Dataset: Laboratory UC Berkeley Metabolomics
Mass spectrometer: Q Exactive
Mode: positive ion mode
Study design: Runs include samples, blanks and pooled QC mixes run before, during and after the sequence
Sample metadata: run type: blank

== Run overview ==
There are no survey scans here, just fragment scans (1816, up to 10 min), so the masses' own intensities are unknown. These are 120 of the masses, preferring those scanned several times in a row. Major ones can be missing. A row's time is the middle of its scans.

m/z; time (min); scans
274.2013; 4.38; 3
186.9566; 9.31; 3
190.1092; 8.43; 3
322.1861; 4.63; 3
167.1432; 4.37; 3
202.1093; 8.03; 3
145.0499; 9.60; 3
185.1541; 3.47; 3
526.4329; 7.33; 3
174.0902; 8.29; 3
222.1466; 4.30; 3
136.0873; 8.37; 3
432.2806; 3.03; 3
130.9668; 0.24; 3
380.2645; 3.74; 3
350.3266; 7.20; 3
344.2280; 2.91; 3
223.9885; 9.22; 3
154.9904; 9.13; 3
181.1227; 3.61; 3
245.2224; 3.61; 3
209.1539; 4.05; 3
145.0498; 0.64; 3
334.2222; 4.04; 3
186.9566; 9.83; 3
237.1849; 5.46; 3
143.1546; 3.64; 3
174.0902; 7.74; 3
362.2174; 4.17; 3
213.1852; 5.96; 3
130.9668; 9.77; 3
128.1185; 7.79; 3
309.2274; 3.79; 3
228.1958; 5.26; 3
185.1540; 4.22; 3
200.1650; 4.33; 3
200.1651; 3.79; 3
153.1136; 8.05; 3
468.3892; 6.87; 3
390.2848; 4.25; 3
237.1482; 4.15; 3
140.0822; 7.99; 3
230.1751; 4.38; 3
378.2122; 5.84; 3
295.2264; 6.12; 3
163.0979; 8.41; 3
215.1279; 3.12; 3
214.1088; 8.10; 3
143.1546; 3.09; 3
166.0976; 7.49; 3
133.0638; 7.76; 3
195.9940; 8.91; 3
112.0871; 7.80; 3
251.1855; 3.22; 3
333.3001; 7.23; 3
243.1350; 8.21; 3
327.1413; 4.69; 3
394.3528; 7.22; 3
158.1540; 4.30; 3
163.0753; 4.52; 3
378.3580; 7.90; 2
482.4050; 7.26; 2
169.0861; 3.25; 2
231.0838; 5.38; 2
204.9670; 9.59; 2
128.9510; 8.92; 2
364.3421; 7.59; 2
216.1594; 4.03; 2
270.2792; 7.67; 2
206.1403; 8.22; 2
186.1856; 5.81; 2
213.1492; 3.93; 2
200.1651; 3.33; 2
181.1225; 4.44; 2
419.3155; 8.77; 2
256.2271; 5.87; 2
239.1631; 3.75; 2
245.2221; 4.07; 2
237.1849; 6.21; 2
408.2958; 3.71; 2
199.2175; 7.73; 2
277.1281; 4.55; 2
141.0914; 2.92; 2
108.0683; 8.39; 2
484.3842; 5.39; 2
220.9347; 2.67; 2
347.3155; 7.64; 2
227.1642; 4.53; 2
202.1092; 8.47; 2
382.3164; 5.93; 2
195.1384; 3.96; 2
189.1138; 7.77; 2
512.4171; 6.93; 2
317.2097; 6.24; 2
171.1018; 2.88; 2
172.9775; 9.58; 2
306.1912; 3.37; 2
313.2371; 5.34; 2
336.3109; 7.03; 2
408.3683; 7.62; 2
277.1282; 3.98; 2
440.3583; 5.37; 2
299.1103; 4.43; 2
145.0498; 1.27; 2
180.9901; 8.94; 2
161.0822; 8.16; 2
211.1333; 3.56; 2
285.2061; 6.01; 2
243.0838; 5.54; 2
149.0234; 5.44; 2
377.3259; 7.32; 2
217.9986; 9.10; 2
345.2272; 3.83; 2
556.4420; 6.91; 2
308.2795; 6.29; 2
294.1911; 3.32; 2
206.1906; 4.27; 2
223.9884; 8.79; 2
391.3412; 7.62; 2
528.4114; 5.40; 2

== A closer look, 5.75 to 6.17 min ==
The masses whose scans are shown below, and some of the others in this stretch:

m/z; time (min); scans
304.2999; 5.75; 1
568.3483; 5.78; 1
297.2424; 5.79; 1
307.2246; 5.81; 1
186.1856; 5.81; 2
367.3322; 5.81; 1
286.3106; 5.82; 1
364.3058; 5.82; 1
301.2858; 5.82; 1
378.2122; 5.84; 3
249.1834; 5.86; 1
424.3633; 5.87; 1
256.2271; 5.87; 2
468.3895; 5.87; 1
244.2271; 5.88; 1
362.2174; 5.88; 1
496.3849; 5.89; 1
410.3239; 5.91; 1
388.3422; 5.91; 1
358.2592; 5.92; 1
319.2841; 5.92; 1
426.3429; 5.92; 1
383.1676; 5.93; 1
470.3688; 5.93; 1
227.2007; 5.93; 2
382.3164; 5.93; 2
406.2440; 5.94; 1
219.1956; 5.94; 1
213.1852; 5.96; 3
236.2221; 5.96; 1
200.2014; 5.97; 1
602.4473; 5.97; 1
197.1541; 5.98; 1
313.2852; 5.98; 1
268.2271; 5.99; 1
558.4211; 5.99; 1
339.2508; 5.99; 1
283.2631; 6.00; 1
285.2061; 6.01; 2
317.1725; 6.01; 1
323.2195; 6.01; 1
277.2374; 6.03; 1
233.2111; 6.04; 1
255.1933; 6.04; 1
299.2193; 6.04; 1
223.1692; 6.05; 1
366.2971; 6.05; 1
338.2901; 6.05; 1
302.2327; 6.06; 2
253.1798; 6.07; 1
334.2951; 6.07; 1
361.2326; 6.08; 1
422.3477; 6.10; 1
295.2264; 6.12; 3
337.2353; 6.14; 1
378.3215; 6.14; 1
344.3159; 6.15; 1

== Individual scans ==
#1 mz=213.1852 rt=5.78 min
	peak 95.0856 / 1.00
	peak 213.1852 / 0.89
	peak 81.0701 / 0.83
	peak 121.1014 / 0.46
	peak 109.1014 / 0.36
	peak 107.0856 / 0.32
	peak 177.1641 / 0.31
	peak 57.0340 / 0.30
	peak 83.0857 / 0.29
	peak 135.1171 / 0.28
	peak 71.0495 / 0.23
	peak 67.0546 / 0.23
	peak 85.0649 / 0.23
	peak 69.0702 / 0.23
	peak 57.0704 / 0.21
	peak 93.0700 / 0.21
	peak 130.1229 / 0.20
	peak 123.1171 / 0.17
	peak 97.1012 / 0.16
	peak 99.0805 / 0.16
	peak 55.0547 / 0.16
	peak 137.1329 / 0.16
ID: C13H25O2+; most likely C13H24O2 as [M+H]+. No structure assigned. (p = 0.90).
Peaks:
- 213.1852 precursor
- 177.1641 C13H21+
- 137.1329 C10H17+
- 135.1171 C10H15+
- 123.1171 C9H15+
- 109.1014 C8H13+
- 107.0856 C8H11+
- 99.0805 C6H11O+
- 97.1012 C7H13+
- 95.0856 C7H11+
- 93.0700 C7H9+
- 85.0649 C5H9O+
- 83.0857 C6H11+
- 81.0701 C6H9+
- 71.0495 C4H7O+
- 69.0702 C5H9+
- 67.0546 C5H7+
- 57.0704 C4H9+
- 57.0340 C3H5O+
- 55.0547 C4H7+

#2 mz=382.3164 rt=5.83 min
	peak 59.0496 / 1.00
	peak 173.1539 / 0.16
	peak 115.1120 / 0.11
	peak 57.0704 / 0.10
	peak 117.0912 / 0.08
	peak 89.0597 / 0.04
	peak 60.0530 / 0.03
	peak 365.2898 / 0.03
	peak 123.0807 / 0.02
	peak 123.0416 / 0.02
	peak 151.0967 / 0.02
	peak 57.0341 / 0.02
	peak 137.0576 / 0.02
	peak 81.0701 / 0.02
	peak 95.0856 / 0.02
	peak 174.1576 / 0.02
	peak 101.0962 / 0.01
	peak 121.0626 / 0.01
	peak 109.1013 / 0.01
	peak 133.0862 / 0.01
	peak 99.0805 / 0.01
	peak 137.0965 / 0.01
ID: C19H44NO6+; most likely C19H40O6 as [M+NH4]+. No structure assigned. (p = 0.97). Likely class: Organooxygen compounds.
Possible structures for C19H40O6 [M+NH4]+ (probability):
- 0.21 5,8,11,14-tetramethyl-4,7,10,13,16-pentaoxaicosan-2-ol, CCCCOCC(C)OCC(C)OCC(C)OCC(C)OCC(C)O
- 0.10 CCCCOC(C)COC(C)COC(C)COC(C)COC(C)CO
- 0.06 CC(C)COC(C)COC(C)COC(C)COC(C)COC(C)CO
- 0.63 something else
Peaks:
- 173.1539 C10H21O2+
- 117.0912 C6H13O2+
- 115.1120 C7H15O+
- 59.0496 C3H7O+
- 57.0704 C4H9+

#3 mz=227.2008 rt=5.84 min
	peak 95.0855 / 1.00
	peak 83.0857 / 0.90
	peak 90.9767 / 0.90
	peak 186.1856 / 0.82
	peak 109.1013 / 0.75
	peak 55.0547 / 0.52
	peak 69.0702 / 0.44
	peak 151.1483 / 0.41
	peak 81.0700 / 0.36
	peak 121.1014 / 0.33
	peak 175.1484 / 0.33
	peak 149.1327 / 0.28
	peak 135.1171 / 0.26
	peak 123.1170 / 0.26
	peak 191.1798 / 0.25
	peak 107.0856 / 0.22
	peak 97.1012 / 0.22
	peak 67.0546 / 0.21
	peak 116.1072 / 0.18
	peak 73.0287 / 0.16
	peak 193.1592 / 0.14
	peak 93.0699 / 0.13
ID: Composition C14H27O2+; not identified further. (p = 1.00).
Peaks:
- 193.1592 C13H21O+
- 191.1798 C14H23+
- 175.1484 C13H19+
- 151.1483 C11H19+
- 149.1327 C11H17+
- 123.1170 C9H15+
- 121.1014 C9H13+
- 109.1013 C8H13+
- 107.0856 C8H11+
- 97.1012 C7H13+
- 95.0855 C7H11+
- 93.0699 C7H9+
- 83.0857 C6H11+
- 81.0700 C6H9+
- 73.0287 C3H5O2+
- 69.0702 C5H9+
- 67.0546 C5H7+
- 55.0547 C4H7+

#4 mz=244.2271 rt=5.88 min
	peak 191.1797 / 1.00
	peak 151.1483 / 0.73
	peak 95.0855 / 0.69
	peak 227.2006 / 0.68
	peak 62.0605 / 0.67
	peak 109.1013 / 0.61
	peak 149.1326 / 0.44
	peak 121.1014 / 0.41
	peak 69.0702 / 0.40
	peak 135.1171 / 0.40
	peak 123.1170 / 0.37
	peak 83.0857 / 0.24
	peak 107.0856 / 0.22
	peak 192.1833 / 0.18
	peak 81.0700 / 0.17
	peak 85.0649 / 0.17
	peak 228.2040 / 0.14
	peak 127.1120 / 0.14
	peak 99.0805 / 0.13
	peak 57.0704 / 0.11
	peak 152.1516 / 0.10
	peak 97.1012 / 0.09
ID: [M+H]+ of NAE 12:0, C14H29NO2 (rule-based lipid annotation).
Peaks:
- 227.2006 C14H27O2+
- 191.1797 C14H23+
- 151.1483 C11H19+
- 149.1326 C11H17+
- 127.1120 C8H15O+
- 123.1170 C9H15+
- 121.1014 C9H13+
- 109.1013 C8H13+
- 107.0856 C8H11+
- 99.0805 C6H11O+
- 97.1012 C7H13+
- 95.0855 C7H11+
- 85.0649 C5H9O+
- 83.0857 C6H11+
- 81.0700 C6H9+
- 69.0702 C5H9+
- 62.0605 C2H8NO+
- 57.0704 C4H9+

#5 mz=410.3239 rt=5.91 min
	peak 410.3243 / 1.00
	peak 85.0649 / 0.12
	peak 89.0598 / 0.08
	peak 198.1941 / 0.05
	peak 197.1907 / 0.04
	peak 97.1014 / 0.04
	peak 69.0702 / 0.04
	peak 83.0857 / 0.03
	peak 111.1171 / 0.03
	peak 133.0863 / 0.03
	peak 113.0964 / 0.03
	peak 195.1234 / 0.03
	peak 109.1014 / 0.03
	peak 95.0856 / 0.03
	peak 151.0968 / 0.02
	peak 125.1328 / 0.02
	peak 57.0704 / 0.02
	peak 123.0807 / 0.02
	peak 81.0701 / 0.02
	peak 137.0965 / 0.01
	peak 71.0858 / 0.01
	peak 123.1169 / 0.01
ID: Composition C22H45NNaO4+; not identified further. This ion alone may not settle the call. (p = 0.97).
Peaks:
- 410.3243 precursor
- 197.1907 C13H25O+
- 151.0968 C6H15O4+
- 137.0965 C9H13O+
- 125.1328 C9H17+
- 123.1169 C9H15+
- 123.0807 C8H11O+
- 113.0964 C7H13O+
- 111.1171 C8H15+
- 109.1014 C8H13+
- 97.1014 C7H13+
- 95.0856 C7H11+
- 85.0649 C5H9O+
- 83.0857 C6H11+
- 81.0701 C6H9+
- 71.0858 C5H11+
- 69.0702 C5H9+
- 57.0704 C4H9+

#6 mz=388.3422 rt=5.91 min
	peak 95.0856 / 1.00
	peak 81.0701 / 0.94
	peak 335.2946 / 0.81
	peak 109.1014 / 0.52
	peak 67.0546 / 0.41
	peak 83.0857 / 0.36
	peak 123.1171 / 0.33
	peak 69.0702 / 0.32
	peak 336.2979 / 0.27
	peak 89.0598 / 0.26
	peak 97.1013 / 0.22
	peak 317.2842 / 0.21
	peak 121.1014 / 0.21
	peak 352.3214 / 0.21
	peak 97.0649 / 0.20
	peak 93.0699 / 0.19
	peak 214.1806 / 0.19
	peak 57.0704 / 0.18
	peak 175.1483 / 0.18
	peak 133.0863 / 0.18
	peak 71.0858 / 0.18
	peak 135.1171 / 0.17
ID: Composition C22H46NO4+; not identified further. (p = 0.99).
Peaks:
- 352.3214 C22H42NO2+
- 335.2946 C22H39O2+
- 317.2842 C22H37O+
- 214.1806 C12H24NO2+
- 175.1483 C13H19+
- 135.1171 C10H15+
- 123.1171 C9H15+
- 121.1014 C9H13+
- 109.1014 C8H13+
- 97.1013 C7H13+
- 97.0649 C6H9O+
- 95.0856 C7H11+
- 93.0699 C7H9+
- 83.0857 C6H11+
- 81.0701 C6H9+
- 71.0858 C5H11+
- 69.0702 C5H9+
- 67.0546 C5H7+
- 57.0704 C4H9+

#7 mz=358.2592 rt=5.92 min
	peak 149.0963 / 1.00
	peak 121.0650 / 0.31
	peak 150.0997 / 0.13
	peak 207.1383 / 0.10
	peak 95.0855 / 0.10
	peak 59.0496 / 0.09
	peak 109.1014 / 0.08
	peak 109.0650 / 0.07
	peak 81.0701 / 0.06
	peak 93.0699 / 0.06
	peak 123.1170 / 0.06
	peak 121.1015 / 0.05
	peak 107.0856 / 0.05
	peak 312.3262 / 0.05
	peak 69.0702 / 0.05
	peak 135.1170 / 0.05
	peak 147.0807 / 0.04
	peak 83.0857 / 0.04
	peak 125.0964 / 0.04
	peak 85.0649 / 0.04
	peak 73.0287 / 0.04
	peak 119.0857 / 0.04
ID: Tentative formulas, best first: C19H36NO5+, score 0.83. If C19H36NO5+: peaks explained: 149.0963 C10H13O+, 147.0807 C10H11O+, 135.1170 C10H15+, 123.1170 C9H15+, 121.1015 C9H13+, 121.0650 C8H9O+, 109.1014 C8H13+, 109.0650 C7H9O+, 107.0856 C8H11+, 95.0855 C7H11+, 93.0699 C7H9+, 83.0857 C6H11+, 81.0701 C6H9+, 69.0702 C5H9+, 59.0496 C3H7O+. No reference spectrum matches.

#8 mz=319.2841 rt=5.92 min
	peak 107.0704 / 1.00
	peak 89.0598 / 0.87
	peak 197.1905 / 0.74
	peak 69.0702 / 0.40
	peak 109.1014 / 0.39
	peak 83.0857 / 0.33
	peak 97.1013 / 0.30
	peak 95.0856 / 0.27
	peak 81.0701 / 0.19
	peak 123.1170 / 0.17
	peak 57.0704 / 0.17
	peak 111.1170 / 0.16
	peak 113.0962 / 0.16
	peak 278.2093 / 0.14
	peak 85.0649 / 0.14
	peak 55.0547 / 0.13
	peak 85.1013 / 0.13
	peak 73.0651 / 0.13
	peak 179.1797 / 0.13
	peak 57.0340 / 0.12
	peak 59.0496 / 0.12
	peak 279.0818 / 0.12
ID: C18H39O4+; most likely C18H38O4 as [M+H]+. No structure assigned. (p = 0.88).
Peaks:
- 123.1170 C9H15+
- 113.0962 C7H13O+
- 111.1170 C8H15+
- 109.1014 C8H13+
- 107.0704 C4H11O3+
- 97.1013 C7H13+
- 95.0856 C7H11+
- 85.1013 C6H13+
- 85.0649 C5H9O+
- 83.0857 C6H11+
- 81.0701 C6H9+
- 73.0651 C4H9O+
- 69.0702 C5H9+
- 59.0496 C3H7O+
- 57.0704 C4H9+
- 57.0340 C3H5O+
- 55.0547 C4H7+

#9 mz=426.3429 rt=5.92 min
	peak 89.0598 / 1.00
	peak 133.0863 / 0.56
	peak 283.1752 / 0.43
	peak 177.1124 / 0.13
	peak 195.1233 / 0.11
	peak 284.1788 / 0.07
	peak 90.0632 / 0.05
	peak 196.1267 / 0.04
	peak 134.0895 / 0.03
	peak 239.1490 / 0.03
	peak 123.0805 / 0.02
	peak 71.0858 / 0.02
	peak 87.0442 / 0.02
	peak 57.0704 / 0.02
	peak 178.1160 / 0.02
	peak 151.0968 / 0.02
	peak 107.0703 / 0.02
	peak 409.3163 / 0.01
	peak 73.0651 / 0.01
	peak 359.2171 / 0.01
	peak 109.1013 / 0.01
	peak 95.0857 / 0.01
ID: C21H48NO7+; most likely C21H44O7 as [M+NH4]+. No structure assigned. (p = 0.93). Likely class: Organooxygen compounds.
Possible structures for C21H44O7 [M+NH4]+ (probability):
- 0.07 CCCCCCC(CC)OCCOCCOCCOCCOCCOCCO
- 0.06 CCCCCCCC(C)OCCOCCOCCOCCOCCOCCO (in silico)
- 0.05 CCCCCCCCCOCCOCCOCCOCCOCCOCCO
- 0.04 CCCCC(CCCC)OCCOCCOCCOCCOCCOCCO (in silico)
- 0.03 CCCCCC(CCC)OCCOCCOCCOCCOCCOCCO
- 0.75 something else
Peaks:
- 283.1752 C12H27O7+
- 195.1233 C8H19O5+
- 177.1124 C8H17O4+
- 133.0863 C6H13O3+
- 89.0598 C4H9O2+

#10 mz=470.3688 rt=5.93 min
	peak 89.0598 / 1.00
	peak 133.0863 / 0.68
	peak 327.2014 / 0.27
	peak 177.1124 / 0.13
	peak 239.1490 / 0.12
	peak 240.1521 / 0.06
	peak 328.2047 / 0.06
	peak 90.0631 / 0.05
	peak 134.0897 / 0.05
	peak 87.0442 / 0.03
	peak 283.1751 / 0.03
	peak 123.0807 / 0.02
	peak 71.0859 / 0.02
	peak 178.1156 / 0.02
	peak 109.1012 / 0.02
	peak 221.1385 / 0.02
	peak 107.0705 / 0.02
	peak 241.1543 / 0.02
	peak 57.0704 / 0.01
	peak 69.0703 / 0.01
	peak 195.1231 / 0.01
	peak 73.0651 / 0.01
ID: C23H52NO8+; most likely C23H48O8 as [M+NH4]+. No structure assigned. (p = 0.90). Likely class: Organooxygen compounds.
Peaks:
- 327.2014 C14H31O8+
- 239.1490 C10H23O6+
- 177.1124 C8H17O4+
- 133.0863 C6H13O3+
- 89.0598 C4H9O2+

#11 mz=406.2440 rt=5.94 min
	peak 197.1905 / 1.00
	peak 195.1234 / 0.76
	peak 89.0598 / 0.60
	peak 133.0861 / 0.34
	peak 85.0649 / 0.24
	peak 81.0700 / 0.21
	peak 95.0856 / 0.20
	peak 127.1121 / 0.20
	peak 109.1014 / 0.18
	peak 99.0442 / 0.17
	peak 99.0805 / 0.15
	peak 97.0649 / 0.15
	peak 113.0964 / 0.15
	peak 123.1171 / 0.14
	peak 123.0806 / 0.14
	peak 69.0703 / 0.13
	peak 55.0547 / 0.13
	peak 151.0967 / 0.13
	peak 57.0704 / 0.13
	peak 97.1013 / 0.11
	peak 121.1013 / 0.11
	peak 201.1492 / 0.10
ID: C19H36NO8+; most likely C19H32O8 as [M+NH4]+. No structure assigned. (p = 0.87).
Peaks:
- 201.1492 C11H21O3+
- 197.1905 C13H25O+
- 195.1234 C8H19O5+
- 151.0967 C6H15O4+
- 133.0861 C6H13O3+
- 127.1121 C8H15O+
- 123.1171 C9H15+
- 123.0806 C8H11O+
- 121.1013 C9H13+
- 113.0964 C7H13O+
- 109.1014 C8H13+
- 99.0805 C6H11O+
- 99.0442 C5H7O2+
- 97.1013 C7H13+
- 97.0649 C6H9O+
- 95.0856 C7H11+
- 89.0598 C4H9O2+
- 85.0649 C5H9O+
- 81.0700 C6H9+
- 69.0703 C5H9+
- 57.0704 C4H9+
- 55.0547 C4H7+

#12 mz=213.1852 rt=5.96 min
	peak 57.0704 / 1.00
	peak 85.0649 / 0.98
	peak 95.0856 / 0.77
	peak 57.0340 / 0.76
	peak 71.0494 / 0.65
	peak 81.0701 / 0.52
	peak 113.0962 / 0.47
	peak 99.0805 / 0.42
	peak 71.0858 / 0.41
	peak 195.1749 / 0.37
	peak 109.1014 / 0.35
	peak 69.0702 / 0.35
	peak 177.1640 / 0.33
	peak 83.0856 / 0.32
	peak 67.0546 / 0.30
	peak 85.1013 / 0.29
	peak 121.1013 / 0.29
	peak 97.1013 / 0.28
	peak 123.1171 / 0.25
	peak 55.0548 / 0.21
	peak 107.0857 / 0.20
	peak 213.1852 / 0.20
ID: C13H25O2+; most likely C13H24O2 as [M+H]+. No structure assigned. (p = 0.88).
Possible structures for C13H24O2 [M+H]+ (probability):
- 0.07 CCCCC(=O)CCCCCCC(C)=O (in silico)
- 0.93 something else
Peaks:
- 213.1852 precursor
- 195.1749 C13H23O+
- 177.1640 C13H21+
- 123.1171 C9H15+
- 113.0962 C7H13O+
- 109.1014 C8H13+
- 107.0857 C8H11+
- 99.0805 C6H11O+
- 97.1013 C7H13+
- 95.0856 C7H11+
- 85.1013 C6H13+
- 85.0649 C5H9O+
- 83.0856 C6H11+
- 81.0701 C6H9+
- 71.0858 C5H11+
- 71.0494 C4H7O+
- 69.0702 C5H9+
- 67.0546 C5H7+
- 57.0704 C4H9+
- 57.0340 C3H5O+
- 55.0548 C4H7+

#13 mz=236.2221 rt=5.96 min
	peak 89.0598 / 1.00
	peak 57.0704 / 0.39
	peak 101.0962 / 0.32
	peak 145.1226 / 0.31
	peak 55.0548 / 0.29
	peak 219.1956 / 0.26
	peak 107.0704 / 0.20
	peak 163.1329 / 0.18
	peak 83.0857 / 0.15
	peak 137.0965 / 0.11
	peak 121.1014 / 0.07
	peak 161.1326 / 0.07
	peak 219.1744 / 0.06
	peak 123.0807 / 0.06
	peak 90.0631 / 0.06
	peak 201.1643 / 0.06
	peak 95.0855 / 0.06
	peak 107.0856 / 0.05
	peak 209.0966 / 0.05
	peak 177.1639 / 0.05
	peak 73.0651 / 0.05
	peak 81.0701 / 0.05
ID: Likely 1-[2-(2-butoxyethoxy)ethoxy]butane, CCCCOCCOCCOCCCC (C12H26O3, [M+NH4]+). (p = 0.74). Likely class: Organooxygen compounds.
Possible structures for C12H26O3 [M+NH4]+ (probability):
- 0.74 1-[2-(2-butoxyethoxy)ethoxy]butane, CCCCOCCOCCOCCCC
- 0.26 something else
Peaks:
- 219.1956 C12H27O3+
- 163.1329 C8H19O3+ (*OCCOCCOCCCC)
- 121.1014 C9H13+
- 107.0856 C8H11+
- 107.0704 C4H11O3+
- 101.0962 C6H13O+ (*CCOCCCC)
- 95.0855 C7H11+
- 83.0857 C6H11+
- 81.0701 C6H9+
- 73.0651 C4H9O+ (*OCCCC)
- 57.0704 C4H9+ (*CCCC)
- 55.0548 C4H7+

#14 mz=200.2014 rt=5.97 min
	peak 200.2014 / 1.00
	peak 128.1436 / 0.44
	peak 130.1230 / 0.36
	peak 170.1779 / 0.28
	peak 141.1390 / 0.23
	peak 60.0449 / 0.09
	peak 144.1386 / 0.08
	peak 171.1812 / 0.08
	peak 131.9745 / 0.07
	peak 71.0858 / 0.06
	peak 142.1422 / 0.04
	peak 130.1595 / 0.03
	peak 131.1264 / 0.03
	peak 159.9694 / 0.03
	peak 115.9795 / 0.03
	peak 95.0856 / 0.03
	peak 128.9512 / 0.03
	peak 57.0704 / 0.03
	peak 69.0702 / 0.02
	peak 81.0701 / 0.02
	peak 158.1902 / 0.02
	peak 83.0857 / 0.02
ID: C12H26NO+; most likely C12H25NO as [M+H]+. No structure assigned. (p = 0.90).
Peaks:
- 200.2014 precursor
- 158.1902 C10H24N+
- 144.1386 C8H18NO+
- 130.1595 C8H20N+
- 130.1230 C7H16NO+
- 128.1436 C8H18N+
- 95.0856 C7H11+
- 83.0857 C6H11+
- 81.0701 C6H9+
- 71.0858 C5H11+
- 69.0702 C5H9+
- 60.0449 C2H6NO+
- 57.0704 C4H9+

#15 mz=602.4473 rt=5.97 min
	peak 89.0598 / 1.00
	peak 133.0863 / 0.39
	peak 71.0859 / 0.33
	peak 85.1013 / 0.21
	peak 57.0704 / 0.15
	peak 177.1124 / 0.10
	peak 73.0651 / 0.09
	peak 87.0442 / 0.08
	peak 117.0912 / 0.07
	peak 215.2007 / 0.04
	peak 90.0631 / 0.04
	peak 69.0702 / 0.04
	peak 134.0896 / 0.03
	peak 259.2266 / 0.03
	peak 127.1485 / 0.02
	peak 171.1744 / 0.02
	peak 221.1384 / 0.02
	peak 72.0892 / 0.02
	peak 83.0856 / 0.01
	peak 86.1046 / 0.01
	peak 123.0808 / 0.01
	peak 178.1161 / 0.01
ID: Tentatively CCCCCCCCCOCCOCCOCCOCCOCCOCCOCCOCCOCCOCCO (C29H60O11, [M+NH4]+). (p = 0.60).
Possible structures for C29H60O11 [M+NH4]+ (probability):
- 0.60 CCCCCCCCCOCCOCCOCCOCCOCCOCCOCCOCCOCCOCCO
- 0.40 something else
Peaks:
- 215.2007 C13H27O2+
- 177.1124 C8H17O4+
- 133.0863 C6H13O3+
- 117.0912 C6H13O2+
- 89.0598 C4H9O2+
- 87.0442 C4H7O2+
- 85.1013 C6H13+
- 73.0651 C4H9O+
- 71.0859 C5H11+
- 57.0704 C4H9+

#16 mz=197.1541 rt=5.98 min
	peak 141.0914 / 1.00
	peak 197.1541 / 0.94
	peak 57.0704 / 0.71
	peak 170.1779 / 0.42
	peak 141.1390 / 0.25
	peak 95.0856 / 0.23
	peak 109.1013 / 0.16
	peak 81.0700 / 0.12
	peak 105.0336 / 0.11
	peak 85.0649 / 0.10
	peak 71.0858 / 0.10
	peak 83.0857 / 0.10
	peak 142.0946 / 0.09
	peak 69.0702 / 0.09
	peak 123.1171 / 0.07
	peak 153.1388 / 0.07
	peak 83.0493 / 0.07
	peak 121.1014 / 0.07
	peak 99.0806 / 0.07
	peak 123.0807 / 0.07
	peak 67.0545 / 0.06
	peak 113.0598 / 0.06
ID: Composition C12H21O2+; not identified further. (p = 1.00).
Peaks:
- 197.1541 precursor
- 141.0914 C8H13O2+
- 123.1171 C9H15+
- 123.0807 C8H11O+
- 121.1014 C9H13+
- 113.0598 C6H9O2+
- 109.1013 C8H13+
- 99.0806 C6H11O+
- 95.0856 C7H11+
- 85.0649 C5H9O+
- 83.0857 C6H11+
- 83.0493 C5H7O+
- 81.0700 C6H9+
- 71.0858 C5H11+
- 69.0702 C5H9+
- 67.0545 C5H7+
- 57.0704 C4H9+

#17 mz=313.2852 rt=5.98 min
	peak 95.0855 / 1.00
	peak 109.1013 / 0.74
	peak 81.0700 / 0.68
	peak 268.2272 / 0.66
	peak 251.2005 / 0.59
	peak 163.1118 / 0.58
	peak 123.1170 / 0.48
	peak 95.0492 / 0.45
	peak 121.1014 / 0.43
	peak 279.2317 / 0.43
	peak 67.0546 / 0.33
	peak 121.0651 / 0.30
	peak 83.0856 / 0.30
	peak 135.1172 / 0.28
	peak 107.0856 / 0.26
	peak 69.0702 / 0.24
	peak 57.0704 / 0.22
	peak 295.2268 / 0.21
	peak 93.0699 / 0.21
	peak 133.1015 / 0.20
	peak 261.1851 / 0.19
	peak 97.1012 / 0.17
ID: Composition C18H37N2O2+; not identified further. This ion alone may not settle the call. (p = 0.94).
Peaks:
- 268.2272 C16H30NO2+
- 163.1118 C11H15O+
- 135.1172 C10H15+
- 133.1015 C10H13+
- 123.1170 C9H15+
- 121.1014 C9H13+
- 121.0651 C8H9O+
- 109.1013 C8H13+
- 107.0856 C8H11+
- 97.1012 C7H13+
- 95.0855 C7H11+
- 95.0492 C6H7O+
- 93.0699 C7H9+
- 83.0856 C6H11+
- 81.0700 C6H9+
- 69.0702 C5H9+
- 67.0546 C5H7+
- 57.0704 C4H9+

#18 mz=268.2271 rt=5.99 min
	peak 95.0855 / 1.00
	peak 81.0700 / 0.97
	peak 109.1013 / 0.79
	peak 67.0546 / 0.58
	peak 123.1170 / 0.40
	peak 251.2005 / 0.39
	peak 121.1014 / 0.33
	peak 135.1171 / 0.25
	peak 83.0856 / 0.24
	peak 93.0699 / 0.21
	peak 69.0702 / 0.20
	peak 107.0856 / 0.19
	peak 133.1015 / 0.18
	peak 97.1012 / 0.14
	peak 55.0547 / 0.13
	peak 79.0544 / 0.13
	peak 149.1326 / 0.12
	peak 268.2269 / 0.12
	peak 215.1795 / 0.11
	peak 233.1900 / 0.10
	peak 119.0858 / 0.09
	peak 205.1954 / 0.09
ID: Composition C16H30NO2+; not identified further. (p = 0.97).
Peaks:
- 268.2269 precursor
- 251.2005 C16H27O2+
- 233.1900 C16H25O+
- 215.1795 C16H23+
- 205.1954 C15H25+
- 149.1326 C11H17+
- 135.1171 C10H15+
- 133.1015 C10H13+
- 123.1170 C9H15+
- 121.1014 C9H13+
- 119.0858 C9H11+
- 109.1013 C8H13+
- 107.0856 C8H11+
- 97.1012 C7H13+
- 95.0855 C7H11+
- 93.0699 C7H9+
- 83.0856 C6H11+
- 81.0700 C6H9+
- 79.0544 C6H7+
- 69.0702 C5H9+
- 67.0546 C5H7+
- 55.0547 C4H7+

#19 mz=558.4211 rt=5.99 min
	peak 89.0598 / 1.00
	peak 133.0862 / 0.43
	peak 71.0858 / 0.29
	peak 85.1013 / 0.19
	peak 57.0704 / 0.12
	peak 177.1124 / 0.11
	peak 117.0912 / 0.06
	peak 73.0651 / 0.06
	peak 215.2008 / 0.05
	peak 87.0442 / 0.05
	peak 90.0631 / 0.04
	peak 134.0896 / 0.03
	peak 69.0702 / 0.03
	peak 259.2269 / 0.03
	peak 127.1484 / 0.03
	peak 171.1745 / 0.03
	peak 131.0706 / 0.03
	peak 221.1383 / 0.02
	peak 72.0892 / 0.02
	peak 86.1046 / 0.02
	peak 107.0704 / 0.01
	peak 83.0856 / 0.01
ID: Tentatively CCCCCCCCCOCCOCCOCCOCCOCCOCCOCCOCCOCCO (C27H56O10, [M+NH4]+). (p = 0.55).
Possible structures for C27H56O10 [M+NH4]+ (probability):
- 0.55 CCCCCCCCCOCCOCCOCCOCCOCCOCCOCCOCCOCCO
- 0.45 something else
Peaks:
- 215.2008 C13H27O2+
- 177.1124 C8H17O4+
- 133.0862 C6H13O3+
- 117.0912 C6H13O2+
- 89.0598 C4H9O2+
- 87.0442 C4H7O2+
- 85.1013 C6H13+
- 73.0651 C4H9O+
- 71.0858 C5H11+
- 57.0704 C4H9+

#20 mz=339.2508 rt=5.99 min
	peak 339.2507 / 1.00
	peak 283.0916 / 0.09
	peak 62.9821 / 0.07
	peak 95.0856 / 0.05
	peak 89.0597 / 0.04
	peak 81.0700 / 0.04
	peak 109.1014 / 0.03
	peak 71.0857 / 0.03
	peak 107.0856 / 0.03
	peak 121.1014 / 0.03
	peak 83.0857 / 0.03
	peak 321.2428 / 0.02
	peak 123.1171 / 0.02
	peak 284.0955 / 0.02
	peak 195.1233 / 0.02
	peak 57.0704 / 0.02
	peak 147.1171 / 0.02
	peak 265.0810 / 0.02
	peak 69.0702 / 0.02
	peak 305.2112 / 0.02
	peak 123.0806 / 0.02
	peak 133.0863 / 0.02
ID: Composition C18H36NaO4+; not identified further. This ion alone may not settle the call. (p = 0.96).
Peaks:
- 339.2507 precursor
- 147.1171 C11H15+
- 123.1171 C9H15+
- 123.0806 C8H11O+
- 121.1014 C9H13+
- 109.1014 C8H13+
- 107.0856 C8H11+
- 95.0856 C7H11+
- 83.0857 C6H11+
- 81.0700 C6H9+
- 71.0857 C5H11+
- 69.0702 C5H9+
- 57.0704 C4H9+

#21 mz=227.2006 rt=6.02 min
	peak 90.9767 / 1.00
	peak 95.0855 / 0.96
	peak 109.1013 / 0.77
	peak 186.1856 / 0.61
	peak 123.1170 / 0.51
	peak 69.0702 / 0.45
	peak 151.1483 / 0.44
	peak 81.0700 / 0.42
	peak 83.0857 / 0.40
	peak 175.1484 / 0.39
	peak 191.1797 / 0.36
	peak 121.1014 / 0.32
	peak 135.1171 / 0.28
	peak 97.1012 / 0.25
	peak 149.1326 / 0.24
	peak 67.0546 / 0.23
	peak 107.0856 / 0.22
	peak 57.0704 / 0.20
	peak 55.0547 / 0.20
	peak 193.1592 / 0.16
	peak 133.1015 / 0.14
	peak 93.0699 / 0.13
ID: Appears at about the same time as scan 4, and together they fit one molecule, C14H29NO2, as [M+H]+ there and [M+H-NH3]+ here. That would make the ion C14H27O2+.
Peaks:
- 193.1592 C13H21O+
- 191.1797 C14H23+
- 175.1484 C13H19+
- 151.1483 C11H19+
- 149.1326 C11H17+
- 123.1170 C9H15+
- 121.1014 C9H13+
- 109.1013 C8H13+
- 107.0856 C8H11+
- 97.1012 C7H13+
- 95.0855 C7H11+
- 93.0699 C7H9+
- 83.0857 C6H11+
- 81.0700 C6H9+
- 69.0702 C5H9+
- 67.0546 C5H7+
- 57.0704 C4H9+
- 55.0547 C4H7+

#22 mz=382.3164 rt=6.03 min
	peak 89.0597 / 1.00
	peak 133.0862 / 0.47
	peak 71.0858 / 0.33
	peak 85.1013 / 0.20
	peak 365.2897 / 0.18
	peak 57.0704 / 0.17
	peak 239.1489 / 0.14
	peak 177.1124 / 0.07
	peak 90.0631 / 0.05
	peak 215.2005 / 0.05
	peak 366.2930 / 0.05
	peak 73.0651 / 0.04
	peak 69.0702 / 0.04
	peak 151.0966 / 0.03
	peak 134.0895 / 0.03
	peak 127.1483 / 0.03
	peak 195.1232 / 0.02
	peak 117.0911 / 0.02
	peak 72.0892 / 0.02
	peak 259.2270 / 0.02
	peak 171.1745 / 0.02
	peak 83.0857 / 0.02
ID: [M+NH4]+ of C19H40O6; a weak lead is 3,6,9,12,15-Pentaoxatetracosan-1-ol, CCCCCCCCCOCCOCCOCCOCCOCCO or something close to it. (p = 0.51). Likely class: Organooxygen compounds.
Possible structures for C19H40O6 [M+NH4]+ (probability):
- 0.37 3,6,9,12,15-Pentaoxatetracosan-1-ol, CCCCCCCCCOCCOCCOCCOCCOCCO
- 0.07 CCC(C)CCCCCOCCOCCOCCOCCOCCO
- 0.07 CCCCCCC(C)COCCOCCOCCOCCOCCO
- 0.05 CCCC(C)CCCCOCCOCCOCCOCCOCCO
- 0.05 CCCCCC(C)CCOCCOCCOCCOCCOCCO
- 0.39 something else
Peaks:
- 365.2897 C19H41O6+
- 239.1489 C10H23O6+
- 177.1124 C8H17O4+
- 133.0862 C6H13O3+
- 89.0597 C4H9O2+
- 85.1013 C6H13+
- 73.0651 C4H9O+
- 71.0858 C5H11+
- 57.0704 C4H9+

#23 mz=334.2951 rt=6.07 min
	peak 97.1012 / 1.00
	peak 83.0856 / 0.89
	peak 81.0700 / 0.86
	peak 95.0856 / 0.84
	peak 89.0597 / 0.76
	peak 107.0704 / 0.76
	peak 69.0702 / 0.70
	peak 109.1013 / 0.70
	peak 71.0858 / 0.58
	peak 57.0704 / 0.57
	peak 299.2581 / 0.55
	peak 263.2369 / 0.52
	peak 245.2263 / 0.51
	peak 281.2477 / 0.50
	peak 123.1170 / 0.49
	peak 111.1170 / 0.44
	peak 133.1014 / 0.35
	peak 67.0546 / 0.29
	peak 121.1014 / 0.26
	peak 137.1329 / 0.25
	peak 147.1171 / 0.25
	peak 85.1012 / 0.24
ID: C18H36O4, [M+NH4]+: 9,10-Dihydroxystearic acid or an isomer (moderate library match). OC(=O)CCCCCCCC(O)C(O)CCCCCCCC Chain isomers are possible. Belongs to Fatty Acyls.
Peaks:
- 299.2581 C18H35O3+
- 281.2477 C18H33O2+
- 263.2369 C18H31O+
- 245.2263 C18H29+
- 109.1013 C8H13+
- 97.1012 C7H13+
- 95.0856 C7H11+
- 83.0856 C6H11+
- 81.0700 C6H9+
- 71.0858 C5H11+
- 69.0702 C5H9+
- 67.0546 C5H7+
- 57.0704 C4H9+

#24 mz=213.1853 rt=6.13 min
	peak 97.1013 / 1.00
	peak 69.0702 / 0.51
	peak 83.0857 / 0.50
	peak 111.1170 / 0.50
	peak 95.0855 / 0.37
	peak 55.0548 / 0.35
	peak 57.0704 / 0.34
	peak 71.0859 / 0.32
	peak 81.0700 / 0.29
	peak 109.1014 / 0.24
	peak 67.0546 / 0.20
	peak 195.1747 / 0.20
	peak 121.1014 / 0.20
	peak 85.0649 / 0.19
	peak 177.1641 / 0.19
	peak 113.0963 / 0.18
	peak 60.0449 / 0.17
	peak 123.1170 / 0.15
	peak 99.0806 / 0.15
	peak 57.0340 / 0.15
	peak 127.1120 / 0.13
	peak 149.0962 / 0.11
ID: Composition C13H25O2+; not identified further. (p = 1.00).
Possible structures (probability):
- 0.04 13-Hydroxytridecanoic acid, O=C(O)CCCCCCCCCCCCO as [M+H-H2O]+
- 0.04 delta-Tridecalactone, CCCCCCCCC1CCCC(=O)O1 as [M+H]+
- 0.03 8-hydroxytridecanoic acid, CCCCCC(O)CCCCCCC(=O)O as [M+H-H2O]+
- 0.89 something else
Peaks:
- 195.1747 C13H23O+
- 177.1641 C13H21+
- 127.1120 C8H15O+
- 123.1170 C9H15+
- 113.0963 C7H13O+
- 111.1170 C8H15+
- 109.1014 C8H13+
- 99.0806 C6H11O+
- 97.1013 C7H13+
- 95.0855 C7H11+
- 85.0649 C5H9O+
- 83.0857 C6H11+
- 81.0700 C6H9+
- 71.0859 C5H11+
- 69.0702 C5H9+
- 67.0546 C5H7+
- 57.0704 C4H9+
- 57.0340 C3H5O+
- 55.0548 C4H7+

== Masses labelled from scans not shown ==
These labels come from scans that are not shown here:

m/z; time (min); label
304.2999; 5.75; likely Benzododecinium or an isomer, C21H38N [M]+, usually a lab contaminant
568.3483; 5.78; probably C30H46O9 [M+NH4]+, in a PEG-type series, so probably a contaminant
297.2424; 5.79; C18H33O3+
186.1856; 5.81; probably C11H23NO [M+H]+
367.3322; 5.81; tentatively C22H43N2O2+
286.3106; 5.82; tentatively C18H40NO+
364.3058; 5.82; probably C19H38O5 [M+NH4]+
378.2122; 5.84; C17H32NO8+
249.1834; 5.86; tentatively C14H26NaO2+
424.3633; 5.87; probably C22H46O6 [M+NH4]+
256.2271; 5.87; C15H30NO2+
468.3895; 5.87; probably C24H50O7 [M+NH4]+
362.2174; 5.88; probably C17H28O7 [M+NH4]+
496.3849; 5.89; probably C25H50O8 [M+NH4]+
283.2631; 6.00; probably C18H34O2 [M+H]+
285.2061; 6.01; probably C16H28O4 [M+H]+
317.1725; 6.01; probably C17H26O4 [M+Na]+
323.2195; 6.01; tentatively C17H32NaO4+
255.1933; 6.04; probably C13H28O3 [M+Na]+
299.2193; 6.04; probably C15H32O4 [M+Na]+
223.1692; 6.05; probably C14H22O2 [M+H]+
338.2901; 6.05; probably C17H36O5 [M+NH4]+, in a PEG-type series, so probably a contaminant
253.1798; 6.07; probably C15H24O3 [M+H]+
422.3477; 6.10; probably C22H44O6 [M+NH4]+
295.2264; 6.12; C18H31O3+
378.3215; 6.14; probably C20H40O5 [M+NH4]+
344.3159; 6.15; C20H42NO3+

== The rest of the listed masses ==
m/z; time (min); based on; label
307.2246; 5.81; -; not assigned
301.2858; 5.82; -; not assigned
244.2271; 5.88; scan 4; NAE 12:0, C14H29NO2 [M+H]+
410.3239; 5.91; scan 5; probably C22H45NNaO4+
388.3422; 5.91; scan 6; C22H46NO4+
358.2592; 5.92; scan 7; not assigned
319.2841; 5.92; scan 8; probably C18H38O4 [M+H]+
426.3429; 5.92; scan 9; probably C21H44O7 [M+NH4]+, in a PEG-type series, so probably a contaminant
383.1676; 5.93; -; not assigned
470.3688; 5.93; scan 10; probably C23H48O8 [M+NH4]+, in a PEG-type series, so probably a contaminant
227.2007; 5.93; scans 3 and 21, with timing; probably [M+H-NH3]+ of the molecule that gives 244.2271 (NAE 12:0)
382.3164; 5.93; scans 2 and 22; tentatively 3,6,9,12,15-Pentaoxatetracosan-1-ol or an isomer, C19H40O6 [M+NH4]+, usually a lab contaminant
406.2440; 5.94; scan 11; probably C19H32O8 [M+NH4]+
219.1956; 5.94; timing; probably [M+H]+ of the molecule that gives 236.2221 (likely 1-[2-(2-butoxyethoxy)ethoxy]butane), usually a lab contaminant
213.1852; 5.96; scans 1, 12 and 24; probably C13H24O2 [M+H]+
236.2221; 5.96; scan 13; likely 1-[2-(2-butoxyethoxy)ethoxy]butane, C12H26O3 [M+NH4]+, usually a lab contaminant
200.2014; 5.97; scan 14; probably C12H25NO [M+H]+
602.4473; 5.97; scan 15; tentatively CCCCCCCCCOCCOCCOCCOCCOCCOCCOCCOCCOCCOCCO, C29H60O11 [M+NH4]+, usually a lab contaminant
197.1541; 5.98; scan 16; C12H21O2+
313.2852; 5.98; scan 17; probably C18H37N2O2+
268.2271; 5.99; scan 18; C16H30NO2+
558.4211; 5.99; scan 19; tentatively CCCCCCCCCOCCOCCOCCOCCOCCOCCOCCOCCOCCO, C27H56O10 [M+NH4]+, usually a lab contaminant
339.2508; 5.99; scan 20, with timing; probably [M+Na]+ of the molecule that gives 334.2951 (tentatively 9,10-Dihydroxystearic acid or an isomer)
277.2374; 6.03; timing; probably [M+H]+ of the molecule that gives 299.2193 (C15H32O4)
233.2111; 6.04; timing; probably [M+H]+ of the molecule that gives 255.1933 (C13H28O3)
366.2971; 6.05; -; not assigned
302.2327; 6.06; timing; probably [M+NH4]+ of the molecule that gives 285.2061 (C16H28O4)
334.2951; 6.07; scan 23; tentatively 9,10-Dihydroxystearic acid or an isomer, C18H36O4 [M+NH4]+
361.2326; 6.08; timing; probably [M+2Na-H]+ of the molecule that gives 334.2951 (tentatively 9,10-Dihydroxystearic acid or an isomer)
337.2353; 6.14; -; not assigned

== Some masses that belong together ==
- At 5.88 min, 2 masses probably come from one molecule, NAE 12:0 (C14H29NO2): 244.2271 [M+H]+ and 227.2007 [M+H-NH3]+.
- At 5.96 min, 2 masses probably come from one molecule, likely 1-[2-(2-butoxyethoxy)ethoxy]butane (C12H26O3), usually a lab contaminant: 236.2221 [M+NH4]+ and 219.1956 [M+H]+.
- At 6.01 min, 2 masses probably come from one molecule, C16H28O4: 285.2061 [M+H]+ and 302.2327 [M+NH4]+.
- At 6.04 min, 2 masses probably come from one molecule, C13H28O3: 255.1933 [M+Na]+ and 233.2111 [M+H]+.
- At 6.04 min, 2 masses probably come from one molecule, C15H32O4: 299.2193 [M+Na]+ and 277.2374 [M+H]+.
- At 6.07 min, 3 masses probably come from one molecule, tentatively 9,10-Dihydroxystearic acid or an isomer (C18H36O4): 334.2951 [M+NH4]+, 339.2508 [M+Na]+ and 361.2326 [M+2Na-H]+.